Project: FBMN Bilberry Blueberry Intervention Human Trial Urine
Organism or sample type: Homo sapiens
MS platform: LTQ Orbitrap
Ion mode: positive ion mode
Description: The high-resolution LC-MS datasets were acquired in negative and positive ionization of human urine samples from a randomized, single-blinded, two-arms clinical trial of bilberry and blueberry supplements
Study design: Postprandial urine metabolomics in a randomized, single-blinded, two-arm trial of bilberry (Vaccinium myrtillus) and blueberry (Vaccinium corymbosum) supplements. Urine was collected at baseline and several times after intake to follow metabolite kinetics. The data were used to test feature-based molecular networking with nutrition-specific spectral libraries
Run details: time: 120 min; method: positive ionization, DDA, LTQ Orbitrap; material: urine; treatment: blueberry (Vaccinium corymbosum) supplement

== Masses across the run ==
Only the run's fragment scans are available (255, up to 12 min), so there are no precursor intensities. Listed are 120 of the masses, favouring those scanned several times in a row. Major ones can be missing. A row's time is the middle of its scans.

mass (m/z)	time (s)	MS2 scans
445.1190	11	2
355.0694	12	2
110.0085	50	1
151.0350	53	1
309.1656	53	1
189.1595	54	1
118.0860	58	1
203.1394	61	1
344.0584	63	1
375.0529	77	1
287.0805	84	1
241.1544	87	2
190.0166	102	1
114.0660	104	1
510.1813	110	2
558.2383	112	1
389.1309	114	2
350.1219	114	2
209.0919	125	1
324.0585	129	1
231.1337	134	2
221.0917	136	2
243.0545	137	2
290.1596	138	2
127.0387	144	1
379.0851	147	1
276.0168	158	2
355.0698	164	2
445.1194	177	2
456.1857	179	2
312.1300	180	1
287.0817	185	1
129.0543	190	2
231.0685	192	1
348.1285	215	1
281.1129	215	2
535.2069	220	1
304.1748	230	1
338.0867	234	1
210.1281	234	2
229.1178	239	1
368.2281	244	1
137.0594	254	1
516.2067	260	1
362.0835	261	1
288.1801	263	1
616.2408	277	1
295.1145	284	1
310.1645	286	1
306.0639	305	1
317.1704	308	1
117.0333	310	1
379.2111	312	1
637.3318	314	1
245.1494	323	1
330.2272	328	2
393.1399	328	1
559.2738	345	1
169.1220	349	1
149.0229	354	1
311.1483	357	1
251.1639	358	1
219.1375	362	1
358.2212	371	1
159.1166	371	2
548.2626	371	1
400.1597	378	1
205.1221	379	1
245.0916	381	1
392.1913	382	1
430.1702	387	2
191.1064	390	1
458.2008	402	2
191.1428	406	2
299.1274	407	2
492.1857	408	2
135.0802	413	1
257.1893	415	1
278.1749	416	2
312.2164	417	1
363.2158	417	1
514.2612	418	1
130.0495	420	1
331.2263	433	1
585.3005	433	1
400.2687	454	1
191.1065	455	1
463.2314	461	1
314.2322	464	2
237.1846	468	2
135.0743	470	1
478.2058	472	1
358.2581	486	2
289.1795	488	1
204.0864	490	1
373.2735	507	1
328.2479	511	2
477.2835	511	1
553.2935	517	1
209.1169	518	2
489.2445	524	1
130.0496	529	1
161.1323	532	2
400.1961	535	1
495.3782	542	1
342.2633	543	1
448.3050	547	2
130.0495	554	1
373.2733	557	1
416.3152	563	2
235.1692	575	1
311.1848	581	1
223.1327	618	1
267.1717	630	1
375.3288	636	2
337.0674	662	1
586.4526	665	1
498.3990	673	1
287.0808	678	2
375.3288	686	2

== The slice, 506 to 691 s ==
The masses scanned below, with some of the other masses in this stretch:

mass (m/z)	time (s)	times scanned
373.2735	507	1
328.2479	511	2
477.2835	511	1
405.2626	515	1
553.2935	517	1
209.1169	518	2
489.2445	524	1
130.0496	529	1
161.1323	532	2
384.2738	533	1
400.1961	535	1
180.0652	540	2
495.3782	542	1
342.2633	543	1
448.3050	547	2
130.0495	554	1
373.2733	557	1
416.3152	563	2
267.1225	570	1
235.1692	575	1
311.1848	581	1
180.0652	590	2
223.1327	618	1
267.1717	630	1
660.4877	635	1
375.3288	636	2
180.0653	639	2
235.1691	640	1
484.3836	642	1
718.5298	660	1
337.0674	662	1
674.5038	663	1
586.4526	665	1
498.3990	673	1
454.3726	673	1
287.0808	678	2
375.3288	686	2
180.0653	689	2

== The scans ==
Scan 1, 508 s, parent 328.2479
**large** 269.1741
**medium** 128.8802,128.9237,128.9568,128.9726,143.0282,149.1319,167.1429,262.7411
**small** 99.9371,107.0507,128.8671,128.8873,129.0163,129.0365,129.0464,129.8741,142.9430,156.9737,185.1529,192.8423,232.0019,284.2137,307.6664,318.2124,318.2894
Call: The ion is C18H34NO4+.
Peak assignments:
  149.1319 C11H17+
  167.1429 C11H19O+
  185.1529 C11H21O2+
  269.1741 C15H25O4+

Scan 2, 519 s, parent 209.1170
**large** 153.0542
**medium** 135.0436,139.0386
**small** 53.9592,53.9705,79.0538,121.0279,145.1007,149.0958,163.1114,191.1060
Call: The ion is C12H17O3+.
Peak assignments:
  135.0436 C8H7O2+
  139.0386 C7H7O3+
  153.0542 C8H9O3+

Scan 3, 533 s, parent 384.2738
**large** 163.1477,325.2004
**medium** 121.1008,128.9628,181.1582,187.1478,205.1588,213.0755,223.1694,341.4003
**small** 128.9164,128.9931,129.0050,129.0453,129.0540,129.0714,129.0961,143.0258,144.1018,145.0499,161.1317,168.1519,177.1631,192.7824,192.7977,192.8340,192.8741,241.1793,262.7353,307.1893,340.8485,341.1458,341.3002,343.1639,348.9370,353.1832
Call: The ion is C21H38NO5+.
Peak assignments:
  121.1008 C9H13+
  129.0540 C6H9O3+
  144.1018 C7H14NO2+
  161.1317 C12H17+
  163.1477 C12H19+
  177.1631 C13H21+
  181.1582 C12H21O+
  187.1478 C14H19+
  205.1588 C14H21O+
  213.0755 C10H13O5+
  223.1694 C14H23O2+
  241.1793 C14H25O3+
  307.1893 C18H27O4+
  325.2004 C18H29O5+

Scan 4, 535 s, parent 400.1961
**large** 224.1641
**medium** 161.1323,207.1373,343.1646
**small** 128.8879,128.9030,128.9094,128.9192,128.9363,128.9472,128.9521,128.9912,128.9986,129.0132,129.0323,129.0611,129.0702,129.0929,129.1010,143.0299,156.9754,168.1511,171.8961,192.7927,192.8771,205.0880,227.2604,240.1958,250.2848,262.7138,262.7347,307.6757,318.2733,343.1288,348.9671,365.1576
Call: C19H30NO8+; most likely C19H29NO8 as [M+H]+. No structure assigned.
Peak assignments:
  129.0323 C9H5O+
  161.1323 C12H17+
  207.1373 C13H19O2+
  224.1641 C13H22NO2+
  240.1958 C14H26NO2+
  365.1576 C19H25O7+
Possible structures for C19H26O8 [M+NH4]+ (probability):
  13% CC(C)Cc1ccc(C(C)C(=O)OC2OC(C(=O)O)C(O)C(O)C2O)cc1
  87% something else

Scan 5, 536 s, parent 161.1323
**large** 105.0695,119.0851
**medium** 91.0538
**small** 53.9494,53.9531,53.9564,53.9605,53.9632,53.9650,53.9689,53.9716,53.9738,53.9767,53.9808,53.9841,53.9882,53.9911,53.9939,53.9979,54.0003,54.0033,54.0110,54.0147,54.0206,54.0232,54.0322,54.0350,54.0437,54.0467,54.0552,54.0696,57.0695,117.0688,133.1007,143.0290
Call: The ion is C12H17+.
Peak assignments:
  57.0695 C4H9+
  91.0538 C7H7+
  105.0695 C8H9+
  119.0851 C9H11+
  133.1007 C10H13+
Possible structures (probability):
  37% 1-[4-(2-methylpropyl)phenyl]ethan-1-ol, CC(C)Cc1ccc(C(C)O)cc1 as [M+H-H2O]+
  3% 1-ethenyl-4-(2-methylpropyl)benzene, C=Cc1ccc(CC(C)C)cc1 as [M+H]+
  60% something else

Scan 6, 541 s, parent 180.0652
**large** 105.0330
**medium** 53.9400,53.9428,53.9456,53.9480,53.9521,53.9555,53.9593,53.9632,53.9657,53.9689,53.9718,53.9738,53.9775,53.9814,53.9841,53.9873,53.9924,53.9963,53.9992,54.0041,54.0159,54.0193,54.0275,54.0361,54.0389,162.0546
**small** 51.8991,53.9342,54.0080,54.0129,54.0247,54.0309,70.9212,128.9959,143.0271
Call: The ion is C9H10NO3+. This scan alone may not settle the call. Some main peaks are unassigned, so the spectrum may be mixed.

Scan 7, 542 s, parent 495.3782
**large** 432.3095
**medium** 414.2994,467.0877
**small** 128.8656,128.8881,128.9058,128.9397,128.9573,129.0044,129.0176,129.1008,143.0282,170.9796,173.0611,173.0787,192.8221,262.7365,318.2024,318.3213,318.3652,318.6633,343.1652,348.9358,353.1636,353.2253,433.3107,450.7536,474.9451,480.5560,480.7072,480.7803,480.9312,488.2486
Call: Best ion formula, uncertain: C28H51N2O5+.
Peak assignments:
  129.0176 C5H5O4+
  414.2994 C26H40NO3+
  432.3095 C26H42NO4+

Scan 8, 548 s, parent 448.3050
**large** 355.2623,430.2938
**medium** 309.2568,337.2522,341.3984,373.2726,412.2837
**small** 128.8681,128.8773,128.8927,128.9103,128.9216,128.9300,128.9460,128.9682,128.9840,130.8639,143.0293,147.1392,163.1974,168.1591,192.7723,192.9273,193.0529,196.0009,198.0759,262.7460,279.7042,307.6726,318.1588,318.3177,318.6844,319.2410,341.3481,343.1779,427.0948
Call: C26H42NO5+; most likely C26H41NO5 as [M+H]+. No structure assigned. Likely class: Steroids and steroid derivatives.
Peak assignments:
  309.2568 C23H33+
  337.2522 C24H33O+
  355.2623 C24H35O2+
  373.2726 C24H37O3+
  412.2837 C26H38NO3+
  430.2938 C26H40NO4+
Possible structures for C26H41NO5 [M+H]+ (probability):
  18% CC(CCC(=O)NCC(=O)O)C1CCC2C3CCC4CC(O)CCC4(C)C3CC(=O)C12C (in silico)
  82% something else

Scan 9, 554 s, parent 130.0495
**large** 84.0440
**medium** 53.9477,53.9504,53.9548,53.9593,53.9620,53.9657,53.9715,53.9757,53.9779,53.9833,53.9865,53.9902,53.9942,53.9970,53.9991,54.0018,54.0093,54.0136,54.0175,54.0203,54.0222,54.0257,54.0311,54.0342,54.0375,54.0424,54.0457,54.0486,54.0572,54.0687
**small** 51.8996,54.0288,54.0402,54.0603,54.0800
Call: The ion is C5H8NO3+. This scan alone may not settle the call. Some main peaks are unassigned, so the spectrum may be mixed.

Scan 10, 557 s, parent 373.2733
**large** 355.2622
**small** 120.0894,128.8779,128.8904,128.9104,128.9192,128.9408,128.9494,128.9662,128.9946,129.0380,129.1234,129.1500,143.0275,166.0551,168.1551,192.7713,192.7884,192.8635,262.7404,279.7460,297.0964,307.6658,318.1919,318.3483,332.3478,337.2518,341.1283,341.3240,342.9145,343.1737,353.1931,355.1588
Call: C24H37O3+; most likely C24H36O3 as [M+H]+. No structure assigned. Likely class: Steroids and steroid derivatives.
Peak assignments:
  337.2518 C24H33O+
  355.2622 C24H35O2+

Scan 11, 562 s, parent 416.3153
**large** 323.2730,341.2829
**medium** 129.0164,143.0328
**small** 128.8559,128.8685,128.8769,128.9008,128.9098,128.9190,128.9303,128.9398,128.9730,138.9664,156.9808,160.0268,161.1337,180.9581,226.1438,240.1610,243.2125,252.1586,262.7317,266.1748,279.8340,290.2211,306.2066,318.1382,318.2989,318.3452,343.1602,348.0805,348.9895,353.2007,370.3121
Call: The ion is C26H42NO3+. Likely class: Steroids and steroid derivatives.
Peak assignments:
  226.1438 C12H20NO3+
  252.1586 C14H22NO3+
  266.1748 C15H24NO3+
  306.2066 C18H28NO3+
  323.2730 C24H35+
  341.2829 C24H37O+

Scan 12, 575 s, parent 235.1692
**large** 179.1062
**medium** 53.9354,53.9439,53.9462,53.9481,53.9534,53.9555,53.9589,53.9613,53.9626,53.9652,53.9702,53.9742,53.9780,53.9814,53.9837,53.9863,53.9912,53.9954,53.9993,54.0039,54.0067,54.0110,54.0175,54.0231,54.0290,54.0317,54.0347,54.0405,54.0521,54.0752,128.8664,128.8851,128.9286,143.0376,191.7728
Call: The ion is C15H23O2+. Some main peaks are unassigned, so the spectrum may be mixed.

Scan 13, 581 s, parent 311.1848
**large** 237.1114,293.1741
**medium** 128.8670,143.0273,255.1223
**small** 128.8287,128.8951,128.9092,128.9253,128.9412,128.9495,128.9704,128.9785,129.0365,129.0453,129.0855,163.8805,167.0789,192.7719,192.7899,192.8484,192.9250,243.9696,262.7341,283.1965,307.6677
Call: C17H27O5+; most likely C17H26O5 as [M+H]+. No structure assigned. This scan alone may not settle the call.
Peak assignments:
  237.1114 C13H17O4+
  255.1223 C13H19O5+
  293.1741 C17H25O4+

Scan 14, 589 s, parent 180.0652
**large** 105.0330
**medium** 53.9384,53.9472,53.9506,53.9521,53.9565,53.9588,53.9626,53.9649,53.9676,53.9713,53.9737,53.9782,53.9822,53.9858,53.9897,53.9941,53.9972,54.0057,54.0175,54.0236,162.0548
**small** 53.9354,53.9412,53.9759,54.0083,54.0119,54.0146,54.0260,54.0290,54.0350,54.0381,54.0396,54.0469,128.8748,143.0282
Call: The ion is C9H10NO3+. This scan alone may not settle the call. Some main peaks are unassigned, so the spectrum may be mixed.

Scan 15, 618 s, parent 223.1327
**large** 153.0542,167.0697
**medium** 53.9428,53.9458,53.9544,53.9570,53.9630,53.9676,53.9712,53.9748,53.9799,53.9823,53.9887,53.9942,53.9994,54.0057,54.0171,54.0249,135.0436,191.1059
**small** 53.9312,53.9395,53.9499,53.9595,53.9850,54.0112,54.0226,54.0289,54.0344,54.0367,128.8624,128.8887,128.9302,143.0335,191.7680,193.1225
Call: C13H19O3+; most likely C13H18O3 as [M+H]+. No structure assigned. Some main peaks are unassigned, so the spectrum may be mixed.

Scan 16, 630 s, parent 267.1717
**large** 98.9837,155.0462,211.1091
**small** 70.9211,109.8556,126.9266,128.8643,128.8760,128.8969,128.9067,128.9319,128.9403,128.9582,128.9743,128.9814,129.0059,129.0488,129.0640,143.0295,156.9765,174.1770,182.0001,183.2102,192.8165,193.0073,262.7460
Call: [M+H]+ of C12H27O4P, probably Tributyl phosphate, CCCCOP(=O)(OCCCC)OCCCC. Likely class: Organic phosphoric acids and derivatives. This scan alone may not settle the call.
Peak assignments:
  98.9837 H4O4P+
  155.0462 C4H12O4P+
  211.1091 C8H20O4P+
Possible structures for C12H27O4P [M+H]+ (probability):
  86% Tributyl phosphate, CCCCOP(=O)(OCCCC)OCCCC
  14% something else

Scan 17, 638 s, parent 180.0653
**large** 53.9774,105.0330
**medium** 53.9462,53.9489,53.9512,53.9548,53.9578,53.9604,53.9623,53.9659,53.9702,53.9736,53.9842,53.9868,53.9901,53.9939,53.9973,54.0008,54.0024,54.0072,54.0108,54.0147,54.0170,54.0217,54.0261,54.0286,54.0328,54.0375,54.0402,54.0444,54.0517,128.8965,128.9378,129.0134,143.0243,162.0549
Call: The ion is C9H10NO3+. This scan alone may not settle the call. Some main peaks are unassigned, so the spectrum may be mixed.

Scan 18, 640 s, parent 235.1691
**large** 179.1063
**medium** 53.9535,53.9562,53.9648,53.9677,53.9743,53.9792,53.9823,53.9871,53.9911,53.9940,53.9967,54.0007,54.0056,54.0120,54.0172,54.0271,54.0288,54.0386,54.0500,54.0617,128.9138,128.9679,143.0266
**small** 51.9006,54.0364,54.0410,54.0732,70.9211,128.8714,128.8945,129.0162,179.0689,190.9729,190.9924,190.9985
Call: The ion is C15H23O2+. Some main peaks are unassigned, so the spectrum may be mixed.

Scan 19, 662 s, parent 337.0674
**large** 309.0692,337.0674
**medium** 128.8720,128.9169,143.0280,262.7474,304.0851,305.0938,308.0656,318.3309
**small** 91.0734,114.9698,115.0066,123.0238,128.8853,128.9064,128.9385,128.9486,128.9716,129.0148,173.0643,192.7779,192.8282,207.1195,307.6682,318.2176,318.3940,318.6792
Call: Best ion formula, uncertain: C23H13OS+. This scan alone may not settle the call.

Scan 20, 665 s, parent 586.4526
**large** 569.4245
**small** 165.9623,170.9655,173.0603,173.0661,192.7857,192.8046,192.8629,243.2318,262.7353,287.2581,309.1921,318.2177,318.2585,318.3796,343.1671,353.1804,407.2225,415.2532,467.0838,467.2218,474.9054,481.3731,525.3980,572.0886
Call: Precursor loses NH3 to 569.4245.

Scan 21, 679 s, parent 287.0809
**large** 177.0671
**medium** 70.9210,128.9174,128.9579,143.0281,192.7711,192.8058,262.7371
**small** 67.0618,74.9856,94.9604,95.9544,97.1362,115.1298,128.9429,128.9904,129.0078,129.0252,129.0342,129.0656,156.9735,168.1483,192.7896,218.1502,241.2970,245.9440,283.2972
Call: [M+H]+ of C9H20O6P2; best candidate, uncertain: CCC1(COP(C)(=O)OC)COP(C)(=O)OC1. This scan alone may not settle the call.
Peak assignments:
  177.0671 C7H14O3P+
Possible structures for C9H20O6P2 [M+H]+ (probability):
  66% CCC1(COP(C)(=O)OC)COP(C)(=O)OC1
  34% something else

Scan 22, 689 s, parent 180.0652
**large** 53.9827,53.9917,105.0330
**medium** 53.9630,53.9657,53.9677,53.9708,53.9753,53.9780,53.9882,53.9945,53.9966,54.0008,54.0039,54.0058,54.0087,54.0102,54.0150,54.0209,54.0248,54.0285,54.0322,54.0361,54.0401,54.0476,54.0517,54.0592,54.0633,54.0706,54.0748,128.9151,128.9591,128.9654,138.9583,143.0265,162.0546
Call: The ion is C9H10NO3+. This scan alone may not settle the call. Some main peaks are unassigned, so the spectrum may be mixed.

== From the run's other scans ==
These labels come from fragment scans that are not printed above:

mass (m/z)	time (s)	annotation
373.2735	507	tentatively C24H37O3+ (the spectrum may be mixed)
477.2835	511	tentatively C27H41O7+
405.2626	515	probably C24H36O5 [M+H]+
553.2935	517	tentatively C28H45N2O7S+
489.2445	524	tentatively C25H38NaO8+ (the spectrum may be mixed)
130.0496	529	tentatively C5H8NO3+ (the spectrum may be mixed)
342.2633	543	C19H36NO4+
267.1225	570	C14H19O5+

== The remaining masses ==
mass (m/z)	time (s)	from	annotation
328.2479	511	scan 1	C18H34NO4+
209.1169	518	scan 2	C12H17O3+
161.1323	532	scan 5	C12H17+
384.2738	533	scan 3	C21H38NO5+
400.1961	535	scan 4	probably C19H29NO8 [M+H]+
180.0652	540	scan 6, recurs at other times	probably C9H10NO3+ (the spectrum may be mixed) (perhaps background, or a peak's tail)
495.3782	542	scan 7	tentatively C28H51N2O5+
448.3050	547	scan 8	probably C26H41NO5 [M+H]+
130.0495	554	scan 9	probably C5H8NO3+ (the spectrum may be mixed)
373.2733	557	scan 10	probably C24H36O3 [M+H]+
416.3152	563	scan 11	C26H42NO3+
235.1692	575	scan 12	probably C15H23O2+ (the spectrum may be mixed)
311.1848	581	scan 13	probably C17H26O5 [M+H]+
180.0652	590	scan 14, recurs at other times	probably C9H10NO3+ (the spectrum may be mixed) (perhaps background, or a peak's tail)
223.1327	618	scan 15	probably C13H18O3 [M+H]+ (the spectrum may be mixed)
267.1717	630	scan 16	likely Tributyl phosphate, C12H27O4P [M+H]+, usually a lab contaminant
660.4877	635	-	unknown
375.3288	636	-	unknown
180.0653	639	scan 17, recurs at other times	probably C9H10NO3+ (the spectrum may be mixed) (perhaps background, or a peak's tail)
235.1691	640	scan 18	probably C15H23O2+ (the spectrum may be mixed)
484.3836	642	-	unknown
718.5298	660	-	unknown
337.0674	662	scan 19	tentatively C23H13OS+
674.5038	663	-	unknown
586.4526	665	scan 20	unknown
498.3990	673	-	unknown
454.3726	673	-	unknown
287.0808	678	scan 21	tentatively CCC1(COP(C)(=O)OC)COP(C)(=O)OC1, C9H20O6P2 [M+H]+, usually a lab contaminant
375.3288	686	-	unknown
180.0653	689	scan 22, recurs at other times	probably C9H10NO3+ (the spectrum may be mixed) (perhaps background, or a peak's tail)